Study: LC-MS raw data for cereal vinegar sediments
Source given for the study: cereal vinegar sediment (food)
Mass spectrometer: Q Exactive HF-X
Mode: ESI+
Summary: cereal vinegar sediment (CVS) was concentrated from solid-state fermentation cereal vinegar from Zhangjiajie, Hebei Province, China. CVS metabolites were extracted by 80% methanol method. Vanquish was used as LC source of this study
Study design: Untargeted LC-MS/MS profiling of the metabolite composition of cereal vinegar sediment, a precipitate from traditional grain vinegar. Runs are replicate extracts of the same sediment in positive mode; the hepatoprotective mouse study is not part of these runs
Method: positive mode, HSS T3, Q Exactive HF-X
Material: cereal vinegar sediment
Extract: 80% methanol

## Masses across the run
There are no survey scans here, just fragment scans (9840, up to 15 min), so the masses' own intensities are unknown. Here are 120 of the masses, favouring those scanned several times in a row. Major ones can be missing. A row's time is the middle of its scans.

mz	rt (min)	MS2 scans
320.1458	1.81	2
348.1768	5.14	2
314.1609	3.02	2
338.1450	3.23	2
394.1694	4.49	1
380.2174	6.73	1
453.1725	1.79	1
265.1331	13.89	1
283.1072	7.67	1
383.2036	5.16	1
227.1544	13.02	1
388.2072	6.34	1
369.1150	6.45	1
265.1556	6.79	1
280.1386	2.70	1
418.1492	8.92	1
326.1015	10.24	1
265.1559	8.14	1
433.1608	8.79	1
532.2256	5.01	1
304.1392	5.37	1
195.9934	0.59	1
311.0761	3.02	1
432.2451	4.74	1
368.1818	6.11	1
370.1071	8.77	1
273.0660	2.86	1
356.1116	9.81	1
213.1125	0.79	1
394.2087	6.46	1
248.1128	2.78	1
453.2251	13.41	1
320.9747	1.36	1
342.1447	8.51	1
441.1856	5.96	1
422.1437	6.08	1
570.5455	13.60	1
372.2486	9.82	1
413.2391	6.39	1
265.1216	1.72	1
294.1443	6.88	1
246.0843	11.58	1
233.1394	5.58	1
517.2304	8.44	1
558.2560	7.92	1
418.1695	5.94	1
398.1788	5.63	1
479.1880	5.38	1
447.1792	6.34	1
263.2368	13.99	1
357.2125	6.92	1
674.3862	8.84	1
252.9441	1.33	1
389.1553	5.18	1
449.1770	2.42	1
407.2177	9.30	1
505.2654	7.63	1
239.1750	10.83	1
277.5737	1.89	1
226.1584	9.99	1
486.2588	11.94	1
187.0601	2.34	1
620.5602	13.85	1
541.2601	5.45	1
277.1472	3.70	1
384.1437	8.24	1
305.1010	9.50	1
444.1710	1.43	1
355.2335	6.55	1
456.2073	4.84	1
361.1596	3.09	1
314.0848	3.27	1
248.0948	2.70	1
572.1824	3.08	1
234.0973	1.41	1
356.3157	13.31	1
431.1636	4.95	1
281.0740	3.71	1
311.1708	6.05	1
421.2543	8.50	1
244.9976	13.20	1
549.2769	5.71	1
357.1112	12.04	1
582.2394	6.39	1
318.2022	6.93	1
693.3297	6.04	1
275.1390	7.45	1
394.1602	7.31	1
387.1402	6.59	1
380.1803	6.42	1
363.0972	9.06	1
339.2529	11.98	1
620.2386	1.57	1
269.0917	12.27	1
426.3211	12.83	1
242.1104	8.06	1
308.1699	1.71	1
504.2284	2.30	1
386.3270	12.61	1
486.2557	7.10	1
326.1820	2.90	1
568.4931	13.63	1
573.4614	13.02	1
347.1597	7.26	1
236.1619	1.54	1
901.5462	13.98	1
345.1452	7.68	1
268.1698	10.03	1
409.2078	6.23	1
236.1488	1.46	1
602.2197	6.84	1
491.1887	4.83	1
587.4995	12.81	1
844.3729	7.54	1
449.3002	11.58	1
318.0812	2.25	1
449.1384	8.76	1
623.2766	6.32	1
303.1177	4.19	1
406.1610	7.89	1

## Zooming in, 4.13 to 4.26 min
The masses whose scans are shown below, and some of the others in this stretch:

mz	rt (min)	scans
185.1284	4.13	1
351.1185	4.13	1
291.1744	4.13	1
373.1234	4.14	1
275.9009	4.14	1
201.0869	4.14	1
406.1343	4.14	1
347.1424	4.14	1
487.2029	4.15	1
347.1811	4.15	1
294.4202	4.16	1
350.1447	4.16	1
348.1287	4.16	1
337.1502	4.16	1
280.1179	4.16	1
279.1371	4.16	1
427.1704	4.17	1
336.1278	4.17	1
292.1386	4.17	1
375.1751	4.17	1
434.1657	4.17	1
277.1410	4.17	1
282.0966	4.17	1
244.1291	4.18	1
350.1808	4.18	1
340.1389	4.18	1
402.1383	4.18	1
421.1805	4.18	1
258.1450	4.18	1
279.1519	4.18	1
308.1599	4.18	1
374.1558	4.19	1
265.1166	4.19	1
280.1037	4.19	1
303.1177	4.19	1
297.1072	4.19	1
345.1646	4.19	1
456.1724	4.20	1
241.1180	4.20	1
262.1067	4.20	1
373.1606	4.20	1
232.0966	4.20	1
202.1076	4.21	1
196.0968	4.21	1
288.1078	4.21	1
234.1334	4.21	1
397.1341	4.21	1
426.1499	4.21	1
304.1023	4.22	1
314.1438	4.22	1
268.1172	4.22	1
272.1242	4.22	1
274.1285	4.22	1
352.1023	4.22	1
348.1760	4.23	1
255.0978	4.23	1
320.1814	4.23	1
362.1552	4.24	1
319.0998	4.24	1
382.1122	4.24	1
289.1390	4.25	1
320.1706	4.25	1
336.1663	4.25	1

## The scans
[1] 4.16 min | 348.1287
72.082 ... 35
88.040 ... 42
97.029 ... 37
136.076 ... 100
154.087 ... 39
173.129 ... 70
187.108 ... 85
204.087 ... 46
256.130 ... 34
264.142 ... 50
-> Tentative composition C14H22NO9+. May be an in-source fragment. (p = 0.62).
Peaks: 204.087 C8H14NO5+ loss of C6H8O4; 154.087 C8H12NO2+ loss of C6H10O7; 136.076 C8H10NO+; 97.029 C5H5O2+; 88.040 C3H6NO2+; 72.082 C4H10N+

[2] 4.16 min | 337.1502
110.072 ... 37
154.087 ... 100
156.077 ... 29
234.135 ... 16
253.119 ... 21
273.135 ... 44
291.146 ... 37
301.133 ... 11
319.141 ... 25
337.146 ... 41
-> Best formula C15H20N4O5 as [M+H]+; not identified further.
Peaks: 319.141 C15H19N4O4+ loss of H2O; 291.146 C14H19N4O3+ loss of CH2O2; 273.135 C14H17N4O2+ loss of CH2O2 + H2O; 253.119 C12H17N2O4+ loss of C3H4N2O; 156.077 C6H10N3O2+ loss of C9H11NO3; 154.087 C8H12NO2+ loss of C7H9N3O3; 110.072 C5H8N3+

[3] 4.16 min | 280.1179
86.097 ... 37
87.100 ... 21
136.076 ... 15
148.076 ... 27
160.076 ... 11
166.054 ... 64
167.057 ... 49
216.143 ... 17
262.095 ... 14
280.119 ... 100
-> Tentative composition C14H18NO5+. This ion alone may not settle the call.

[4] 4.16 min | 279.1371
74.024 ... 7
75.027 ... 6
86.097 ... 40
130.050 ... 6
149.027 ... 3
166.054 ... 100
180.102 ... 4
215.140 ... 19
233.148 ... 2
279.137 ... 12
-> Likely formula C11H22N2O4S ([M+H]+, ion C11H23N2O4S+). (p = 0.97).
Peaks: 279.137 C11H23N2O4S+ precursor; 215.140 C10H19N2O3+ loss of CH4OS; 166.054 C5H12NO3S+ loss of C6H11NO; 130.050 C5H8NO3+ loss of C6H15NOS; 86.097 C5H12N+ loss of C6H11NO4S; 75.027 C3H7S+; 74.024 C2H4NO2+
Ranked candidates for C11H22N2O4S [M+H]+: Ile-Met(O), CCC(C)C(N)C(=O)NC(CC[S+](C)[O-])C(=O)O, p=39%; CC(C)CC(N)C(=O)NC(CCS(C)=O)C(=O)O, p=18%; none of these, p=43%

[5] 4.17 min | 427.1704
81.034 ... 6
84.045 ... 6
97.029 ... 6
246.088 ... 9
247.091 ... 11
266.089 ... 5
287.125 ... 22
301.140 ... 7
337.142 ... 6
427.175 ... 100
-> Small ions: 97.029 C5H5O2+, 84.045 C4H6NO+, 81.034 C5H5O+. Often a marker: 84.045 (glutamate or glutamine fragment); isomers are possible.

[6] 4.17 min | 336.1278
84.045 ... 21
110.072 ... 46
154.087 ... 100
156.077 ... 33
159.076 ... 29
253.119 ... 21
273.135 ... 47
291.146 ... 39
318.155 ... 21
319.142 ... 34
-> Small ions: 156.077 C6H10N3O2+, 154.087 C8H12NO2+, 110.072 C5H8N3+, 84.045 C4H6NO+. Often a marker: 110.072 (histidine immonium), 84.045 (glutamate or glutamine fragment); isomers are possible.

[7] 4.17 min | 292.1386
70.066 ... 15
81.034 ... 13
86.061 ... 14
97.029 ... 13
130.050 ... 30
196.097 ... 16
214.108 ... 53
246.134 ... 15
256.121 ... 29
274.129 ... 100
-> Likely formula C12H21NO7 ([M+H]+, ion C12H22NO7+). (p = 0.73).
Peaks: 274.129 C12H20NO6+ loss of H2O; 246.134 C11H20NO5+ loss of CH2O2; 214.108 C10H16NO4+ loss of C2H6O3; 130.050 C5H8NO3+ loss of C7H14O4; 97.029 C5H5O2+ loss of C7H17NO5; 86.061 C4H8NO+; 81.034 C5H5O+; 70.066 C4H8N+

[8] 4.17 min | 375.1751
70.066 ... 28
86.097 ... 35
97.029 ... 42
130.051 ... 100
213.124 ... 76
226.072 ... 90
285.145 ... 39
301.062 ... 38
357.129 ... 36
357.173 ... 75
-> Mass differences fit C6H10O5 to 213.124. Small ions: 130.051 C5H8NO3+, 97.029 C5H5O2+, 86.097 C5H12N+, 70.066 C4H8N+. Often a marker: 86.097 (leucine or isoleucine immonium), 70.066 (proline immonium); isomers are possible.

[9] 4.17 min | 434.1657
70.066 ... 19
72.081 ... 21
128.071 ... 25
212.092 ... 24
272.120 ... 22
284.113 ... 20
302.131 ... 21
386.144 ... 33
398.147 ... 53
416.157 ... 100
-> Mass differences fit H2O to 416.157, 2 H2O to 398.147. Small ions: 128.071 C6H10NO2+, 72.081 C4H10N+, 70.066 C4H8N+. Often a marker: 70.066 (proline immonium); isomers are possible.

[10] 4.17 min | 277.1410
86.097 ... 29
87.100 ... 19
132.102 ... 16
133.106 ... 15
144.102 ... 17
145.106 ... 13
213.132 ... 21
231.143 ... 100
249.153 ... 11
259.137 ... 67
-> Small ions: 144.102 C7H14NO2+, 132.102 C6H14NO2+, 86.097 C5H12N+. Often a marker: 86.097 (leucine or isoleucine immonium); isomers are possible.

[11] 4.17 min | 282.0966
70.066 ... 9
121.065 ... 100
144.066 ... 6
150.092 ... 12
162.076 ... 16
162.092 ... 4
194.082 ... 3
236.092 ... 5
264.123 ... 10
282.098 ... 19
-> Ion formula C13H16NO6+; adduct and structure open. (p = 0.98).
Peaks: 282.098 C13H16NO6+ precursor; 236.092 C12H14NO4+ loss of CH2O2; 162.076 C6H12NO4+ loss of C7H4O2; 150.092 C9H12NO+ loss of C4H4O5; 144.066 C6H10NO3+ loss of C7H6O3; 121.065 C8H9O+ loss of C5H7NO5; 70.066 C4H8N+

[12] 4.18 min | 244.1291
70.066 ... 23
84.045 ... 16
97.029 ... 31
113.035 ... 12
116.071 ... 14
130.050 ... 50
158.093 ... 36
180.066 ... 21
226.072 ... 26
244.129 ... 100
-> Small ions: 158.093 C6H12N3O2+, 130.050 C5H8NO3+, 116.071 C5H10NO2+, 113.035 C4H5N2O2+, 97.029 C5H5O2+, 84.045 C4H6NO+, 70.066 C4H8N+. Often a marker: 84.045 (glutamate or glutamine fragment), 70.066 (proline immonium); isomers are possible.

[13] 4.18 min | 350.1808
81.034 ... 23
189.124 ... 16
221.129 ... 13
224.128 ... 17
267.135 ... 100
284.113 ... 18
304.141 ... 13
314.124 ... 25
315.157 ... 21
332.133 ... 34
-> Mass differences fit C2H6O to 304.141. Small ions: 81.034 C5H5O+.

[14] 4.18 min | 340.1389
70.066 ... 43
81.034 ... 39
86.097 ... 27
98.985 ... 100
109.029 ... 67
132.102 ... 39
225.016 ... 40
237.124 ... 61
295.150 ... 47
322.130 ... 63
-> Mass differences fit H2O to 322.130. Small ions: 132.102 C6H14NO2+, 109.029 C6H5O2+, 86.097 C5H12N+, 81.034 C5H5O+. Often a marker: 86.097 (leucine or isoleucine immonium); isomers are possible.

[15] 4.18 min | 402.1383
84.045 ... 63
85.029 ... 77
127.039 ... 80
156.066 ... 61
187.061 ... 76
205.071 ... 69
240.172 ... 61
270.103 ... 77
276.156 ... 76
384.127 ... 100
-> Small ions: 156.066 C7H10NO3+, 127.039 C6H7O3+, 85.029 C4H5O2+, 84.045 C4H6NO+. Often a marker: 84.045 (glutamate or glutamine fragment); isomers are possible.

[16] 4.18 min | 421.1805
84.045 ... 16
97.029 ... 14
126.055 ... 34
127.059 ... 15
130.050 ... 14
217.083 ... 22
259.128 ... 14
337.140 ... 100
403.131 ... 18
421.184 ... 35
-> Likely formula C17H28N2O10 ([M+H]+, ion C17H29N2O10+). (p = 0.80).
Peaks: 421.184 C17H29N2O10+ precursor; 217.083 C8H13N2O5+; 130.050 C5H8NO3+; 126.055 C6H8NO2+; 97.029 C5H5O2+; 84.045 C4H6NO+

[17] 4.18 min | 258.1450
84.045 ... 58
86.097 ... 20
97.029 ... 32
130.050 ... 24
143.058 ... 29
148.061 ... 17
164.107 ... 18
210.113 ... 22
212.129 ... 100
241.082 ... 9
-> Tentative composition C11H20N3O4+. This ion alone may not settle the call. (p = 0.88).
Peaks: 164.107 C10H14NO+ loss of CH6N2O3; 148.061 C5H10NO4+ loss of C6H10N2; 130.050 C5H8NO3+ loss of C6H12N2O; 97.029 C5H5O2+ loss of C6H15N3O2; 86.097 C5H12N+ loss of C6H8N2O4; 84.045 C4H6NO+ loss of C7H14N2O3

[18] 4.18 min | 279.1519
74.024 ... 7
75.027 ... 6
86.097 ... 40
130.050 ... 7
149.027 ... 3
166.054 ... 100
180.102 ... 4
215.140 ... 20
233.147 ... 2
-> Small ions: 86.097 C5H12N+, 74.024 C2H4NO2+. Often a marker: 86.097 (leucine or isoleucine immonium); isomers are possible.

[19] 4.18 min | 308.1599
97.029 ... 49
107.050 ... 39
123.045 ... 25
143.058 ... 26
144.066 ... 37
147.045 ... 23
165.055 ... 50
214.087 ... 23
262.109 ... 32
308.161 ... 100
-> Tentative formulas, best first: C15H22N3O4+, score 0.81. Top candidate: [M+H]+ of C15H21N3O4. Assuming C15H22N3O4+: fragment formulas: 262.109 C14H16NO4+, 214.087 C13H12NO2+, 165.055 C9H9O3+, 147.045 C9H7O2+, 144.066 C6H10NO3+, 123.045 C7H7O2+, 107.050 C7H7O+, 97.029 C5H5O2+.

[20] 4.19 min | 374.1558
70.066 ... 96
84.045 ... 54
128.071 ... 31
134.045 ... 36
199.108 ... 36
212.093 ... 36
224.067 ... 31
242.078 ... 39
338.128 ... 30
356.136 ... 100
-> Small ions: 128.071 C6H10NO2+, 84.045 C4H6NO+, 70.066 C4H8N+. Often a marker: 84.045 (glutamate or glutamine fragment), 70.066 (proline immonium); isomers are possible.

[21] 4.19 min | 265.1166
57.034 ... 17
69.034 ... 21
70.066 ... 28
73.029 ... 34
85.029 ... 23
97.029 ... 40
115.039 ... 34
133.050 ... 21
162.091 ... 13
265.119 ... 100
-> Small ions: 115.039 C5H7O3+, 97.029 C5H5O2+, 85.029 C4H5O2+, 73.029 C3H5O2+, 70.066 C4H8N+, 69.034 C4H5O+. Often a marker: 70.066 (proline immonium); isomers are possible.

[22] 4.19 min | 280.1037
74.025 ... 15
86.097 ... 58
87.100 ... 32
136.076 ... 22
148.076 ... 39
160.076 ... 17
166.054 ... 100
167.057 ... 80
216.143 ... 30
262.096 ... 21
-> Tentative formulas, best first: C11H22NO3S2+, score 0.78; C11H14N5O4+, score 0.22. Top candidate: [M+H]+ of C11H21NO3S2. Assuming C11H22NO3S2+: peaks explained: 216.143 C11H22NOS+, 167.057 C6H15OS2+, 166.054 C5H12NO3S+, 148.076 C9H10NO+, 136.076 C8H10NO+, 86.097 C5H12N+, 74.025 C2H4NO2+.

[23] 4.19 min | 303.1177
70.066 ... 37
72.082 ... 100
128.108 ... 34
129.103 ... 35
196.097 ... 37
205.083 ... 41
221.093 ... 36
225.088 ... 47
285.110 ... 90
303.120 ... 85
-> Tentative composition C12H19N2O7+. (p = 0.80).
Peaks: 303.120 C12H19N2O7+ precursor; 285.110 C12H17N2O6+ loss of H2O; 225.088 C10H13N2O4+ loss of C2H6O3; 221.093 C11H13N2O3+; 205.083 C7H13N2O5+ loss of C5H6O2; 196.097 C10H14NO3+ loss of C2H5NO4; 129.103 C6H13N2O+ loss of C6H6O6; 128.108 C7H14NO+ loss of C5H5NO6; 72.082 C4H10N+; 70.066 C4H8N+

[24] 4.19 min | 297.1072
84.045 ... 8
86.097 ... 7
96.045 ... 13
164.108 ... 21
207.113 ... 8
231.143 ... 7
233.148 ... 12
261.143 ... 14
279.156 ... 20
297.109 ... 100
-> Small ions: 164.108 C10H14NO+, 96.045 C5H6NO+, 86.097 C5H12N+, 84.045 C4H6NO+. Often a marker: 86.097 (leucine or isoleucine immonium), 84.045 (glutamate or glutamine fragment); isomers are possible.

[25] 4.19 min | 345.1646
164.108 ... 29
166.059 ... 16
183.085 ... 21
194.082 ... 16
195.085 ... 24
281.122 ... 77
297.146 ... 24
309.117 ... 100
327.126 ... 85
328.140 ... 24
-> Mass differences fit NH3 to 328.140. Small ions: 164.108 C10H14NO+.

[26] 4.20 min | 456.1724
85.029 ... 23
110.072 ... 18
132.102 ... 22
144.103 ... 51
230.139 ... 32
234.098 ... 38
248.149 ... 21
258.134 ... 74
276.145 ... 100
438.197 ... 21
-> Small ions: 144.103 C7H14NO2+, 132.102 C6H14NO2+, 110.072 C5H8N3+, 85.029 C4H5O2+. Often a marker: 110.072 (histidine immonium); isomers are possible. Tentative formulas, best first: C18H26N5O9+, score 0.27.

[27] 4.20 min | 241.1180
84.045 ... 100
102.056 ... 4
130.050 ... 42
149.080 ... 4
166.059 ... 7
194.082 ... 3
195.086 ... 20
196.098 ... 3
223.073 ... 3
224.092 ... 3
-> Likely formula C11H16N2O4 ([M+H]+, ion C11H17N2O4+). (p = 0.74). Class: Carboxylic acids and derivatives.
Peaks: 130.050 C5H8NO3+ loss of C6H9NO; 84.045 C4H6NO+ loss of C7H11NO3

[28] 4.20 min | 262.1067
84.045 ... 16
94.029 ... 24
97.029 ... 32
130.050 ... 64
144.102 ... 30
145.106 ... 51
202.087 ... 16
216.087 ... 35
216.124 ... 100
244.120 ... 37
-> Mass differences fit C2H4O2 to 202.087. Small ions: 144.102 C7H14NO2+, 130.050 C5H8NO3+, 97.029 C5H5O2+, 94.029 C5H4NO+, 84.045 C4H6NO+. Often a marker: 84.045 (glutamate or glutamine fragment); isomers are possible.

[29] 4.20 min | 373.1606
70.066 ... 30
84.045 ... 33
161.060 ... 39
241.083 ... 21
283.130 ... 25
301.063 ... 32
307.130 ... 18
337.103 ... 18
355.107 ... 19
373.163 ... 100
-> Ion formula C16H25N2O8+; adduct and structure open. This ion alone may not settle the call. (p = 0.93).
Peaks: 373.163 C16H25N2O8+ precursor; 307.130 C15H19N2O5+; 283.130 C13H19N2O5+ loss of C3H6O3; 241.083 C10H13N2O5+ loss of C6H12O3; 161.060 C10H9O2+; 84.045 C4H6NO+; 70.066 C4H8N+

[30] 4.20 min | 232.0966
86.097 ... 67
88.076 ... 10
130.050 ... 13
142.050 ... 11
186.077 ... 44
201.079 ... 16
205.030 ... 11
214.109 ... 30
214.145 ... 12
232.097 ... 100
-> Tentative composition C13H14NO3+. The call may need more than this one scan.

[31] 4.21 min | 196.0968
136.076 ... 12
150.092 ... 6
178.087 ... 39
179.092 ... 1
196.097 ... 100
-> Ion formula C10H14NO3+; adduct and structure open. (p = 1.00).
Peaks: 196.097 C10H14NO3+ precursor; 178.087 C10H12NO2+ loss of H2O; 150.092 C9H12NO+ loss of CH2O2; 136.076 C8H10NO+ loss of C2H4O2

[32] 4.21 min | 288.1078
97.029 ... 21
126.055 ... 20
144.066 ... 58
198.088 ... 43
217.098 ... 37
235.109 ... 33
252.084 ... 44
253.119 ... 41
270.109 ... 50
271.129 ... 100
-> Tentative composition C12H18NO7+. This ion alone may not settle the call.

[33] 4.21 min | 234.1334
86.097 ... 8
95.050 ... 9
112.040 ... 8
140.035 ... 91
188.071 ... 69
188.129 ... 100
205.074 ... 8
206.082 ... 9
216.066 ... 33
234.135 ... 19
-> [M+H]+ of C10H19NO5; a weak lead is CC(C)CC(NC(C(=O)O)C(C)O)C(=O)O or something close to it. Much of the strong signal is not assigned to this ion.

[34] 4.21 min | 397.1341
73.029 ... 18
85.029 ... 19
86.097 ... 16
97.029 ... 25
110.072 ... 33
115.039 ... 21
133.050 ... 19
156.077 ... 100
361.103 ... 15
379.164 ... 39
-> Mass differences fit C12H20O10 to 73.029. Small ions: 156.077 C6H10N3O2+, 115.039 C5H7O3+, 110.072 C5H8N3+, 97.029 C5H5O2+, 86.097 C5H12N+, 85.029 C4H5O2+, 73.029 C3H5O2+. Often a marker: 110.072 (histidine immonium), 86.097 (leucine or isoleucine immonium); isomers are possible.

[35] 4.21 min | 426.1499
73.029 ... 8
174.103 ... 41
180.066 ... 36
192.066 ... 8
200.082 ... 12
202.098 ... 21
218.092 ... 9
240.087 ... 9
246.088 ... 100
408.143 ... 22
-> Mass differences fit C6H12O6 to 246.088. Tentative formulas, best first: C18H24N3O9+, score 0.57. Top candidate: [M+H]+ of C18H23N3O9. Assuming C18H24N3O9+: assigned ions: 408.143 C18H22N3O8+, 246.088 C12H12N3O3+, 240.087 C11H14NO5+, 202.098 C11H12N3O+, 200.082 C11H10N3O+, 192.066 C10H10NO3+, 180.066 C9H10NO3+, 174.103 C10H12N3+, 73.029 C3H5O2+.

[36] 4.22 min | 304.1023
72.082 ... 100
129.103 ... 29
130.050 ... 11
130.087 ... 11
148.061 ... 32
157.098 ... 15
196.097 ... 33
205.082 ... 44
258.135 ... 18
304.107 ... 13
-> Small ions: 157.098 C7H13N2O2+, 148.061 C5H10NO4+, 130.087 C6H12NO2+, 130.050 C5H8NO3+, 129.103 C6H13N2O+, 72.082 C4H10N+.

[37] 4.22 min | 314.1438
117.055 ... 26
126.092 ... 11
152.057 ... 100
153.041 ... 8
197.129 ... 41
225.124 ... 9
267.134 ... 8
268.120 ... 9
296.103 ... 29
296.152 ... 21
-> Small ions: 126.092 C7H12NO+, 117.055 C5H9O3+.

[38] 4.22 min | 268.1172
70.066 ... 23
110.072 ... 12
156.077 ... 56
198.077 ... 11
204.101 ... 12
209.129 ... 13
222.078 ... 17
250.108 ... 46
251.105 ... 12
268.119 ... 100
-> Mass differences fit H2O to 250.108, CH2O2 + H2O to 204.101. Small ions: 110.072 C5H8N3+, 70.066 C4H8N+. Often a marker: 110.072 (histidine immonium), 70.066 (proline immonium); isomers are possible.

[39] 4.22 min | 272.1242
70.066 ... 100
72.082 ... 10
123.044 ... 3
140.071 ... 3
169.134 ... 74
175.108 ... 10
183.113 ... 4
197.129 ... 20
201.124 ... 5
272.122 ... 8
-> Likely formula C11H17N3O5 ([M+H]+, ion C11H18N3O5+). (p = 0.82).
Peaks: 201.124 C9H17N2O3+ loss of C2HNO2; 197.129 C10H17N2O2+ loss of CHNO3; 183.113 C9H15N2O2+ loss of C2H3NO3; 175.108 C7H15N2O3+ loss of C4H3NO2; 169.134 C9H17N2O+ loss of C2HNO4; 72.082 C4H10N+; 70.066 C4H8N+

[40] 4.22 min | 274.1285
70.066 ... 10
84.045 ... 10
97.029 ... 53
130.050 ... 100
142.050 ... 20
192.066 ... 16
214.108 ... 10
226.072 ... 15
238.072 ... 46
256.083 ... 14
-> Tentative composition C12H20NO6+. (p = 0.90).
Peaks: 226.072 C10H12NO5+; 214.108 C10H16NO4+ loss of C2H4O2; 192.066 C10H10NO3+; 142.050 C6H8NO3+ loss of C6H12O3; 130.050 C5H8NO3+ loss of C7H12O3; 97.029 C5H5O2+ loss of C7H15NO4; 84.045 C4H6NO+ loss of C8H14O5; 70.066 C4H8N+

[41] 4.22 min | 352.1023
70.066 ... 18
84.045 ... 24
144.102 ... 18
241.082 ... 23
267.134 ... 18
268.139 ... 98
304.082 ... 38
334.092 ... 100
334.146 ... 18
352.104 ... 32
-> Mass differences fit H2O to 334.092. Small ions: 144.102 C7H14NO2+, 84.045 C4H6NO+, 70.066 C4H8N+. Often a marker: 84.045 (glutamate or glutamine fragment), 70.066 (proline immonium); isomers are possible.

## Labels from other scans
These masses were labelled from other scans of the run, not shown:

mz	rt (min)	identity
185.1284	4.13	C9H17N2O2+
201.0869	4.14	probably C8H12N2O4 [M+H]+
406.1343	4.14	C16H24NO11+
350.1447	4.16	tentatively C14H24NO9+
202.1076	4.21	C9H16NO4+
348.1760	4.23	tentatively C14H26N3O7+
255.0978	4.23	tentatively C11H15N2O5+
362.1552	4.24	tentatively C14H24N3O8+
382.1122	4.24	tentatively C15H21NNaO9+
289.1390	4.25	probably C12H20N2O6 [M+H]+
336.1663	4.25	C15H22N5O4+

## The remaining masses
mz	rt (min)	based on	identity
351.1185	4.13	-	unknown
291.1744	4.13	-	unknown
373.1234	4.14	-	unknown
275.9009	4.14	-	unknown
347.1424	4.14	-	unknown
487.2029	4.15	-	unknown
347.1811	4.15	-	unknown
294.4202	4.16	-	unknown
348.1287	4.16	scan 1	tentatively C14H22NO9+
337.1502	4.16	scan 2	probably C15H20N4O5 [M+H]+
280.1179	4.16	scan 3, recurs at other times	tentatively C14H18NO5+ (perhaps background, or a peak's tail)
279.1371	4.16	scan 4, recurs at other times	probably C11H22N2O4S [M+H]+ (perhaps background, or a peak's tail)
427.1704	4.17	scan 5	unknown
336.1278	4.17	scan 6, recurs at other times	unknown (perhaps background, or a peak's tail)
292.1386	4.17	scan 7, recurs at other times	probably C12H21NO7 [M+H]+ (perhaps background, or a peak's tail)
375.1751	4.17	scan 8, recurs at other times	unknown (perhaps background, or a peak's tail)
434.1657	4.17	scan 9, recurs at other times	unknown (perhaps background, or a peak's tail)
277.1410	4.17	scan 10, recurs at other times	unknown (perhaps background, or a peak's tail)
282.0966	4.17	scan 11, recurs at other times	C13H16NO6+ (perhaps background, or a peak's tail)
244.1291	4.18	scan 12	unknown
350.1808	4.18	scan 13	unknown
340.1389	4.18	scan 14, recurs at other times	unknown (perhaps background, or a peak's tail)
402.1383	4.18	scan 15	unknown
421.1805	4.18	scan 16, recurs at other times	probably C17H28N2O10 [M+H]+ (perhaps background, or a peak's tail)
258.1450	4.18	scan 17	tentatively C11H20N3O4+
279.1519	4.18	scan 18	unknown
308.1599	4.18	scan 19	unknown
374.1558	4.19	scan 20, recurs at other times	unknown (perhaps background, or a peak's tail)
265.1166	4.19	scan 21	unknown
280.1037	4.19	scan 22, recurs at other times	unknown (perhaps background, or a peak's tail)
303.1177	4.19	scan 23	tentatively C12H19N2O7+
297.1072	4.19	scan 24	unknown
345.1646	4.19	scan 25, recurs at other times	unknown (perhaps background, or a peak's tail)
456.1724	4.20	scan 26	unknown
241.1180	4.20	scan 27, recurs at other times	probably C11H16N2O4 [M+H]+ (perhaps background, or a peak's tail)
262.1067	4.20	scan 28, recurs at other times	unknown (perhaps background, or a peak's tail)
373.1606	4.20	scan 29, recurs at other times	probably C16H25N2O8+ (perhaps background, or a peak's tail)
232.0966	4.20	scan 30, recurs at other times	tentatively C13H14NO3+ (perhaps background, or a peak's tail)
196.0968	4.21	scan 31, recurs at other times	C10H14NO3+ (perhaps background, or a peak's tail)
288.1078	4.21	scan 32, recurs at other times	tentatively C12H18NO7+ (perhaps background, or a peak's tail)
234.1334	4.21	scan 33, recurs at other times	tentatively CC(C)CC(NC(C(=O)O)C(C)O)C(=O)O or an isomer, C10H19NO5 [M+H]+ (the spectrum may be mixed) (perhaps background, or a peak's tail)
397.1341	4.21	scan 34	unknown
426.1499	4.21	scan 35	unknown
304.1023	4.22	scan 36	unknown
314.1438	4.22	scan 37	unknown
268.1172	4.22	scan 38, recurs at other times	unknown (perhaps background, or a peak's tail)
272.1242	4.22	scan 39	probably C11H17N3O5 [M+H]+
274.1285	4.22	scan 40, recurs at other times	tentatively C12H20NO6+ (perhaps background, or a peak's tail)
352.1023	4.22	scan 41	unknown
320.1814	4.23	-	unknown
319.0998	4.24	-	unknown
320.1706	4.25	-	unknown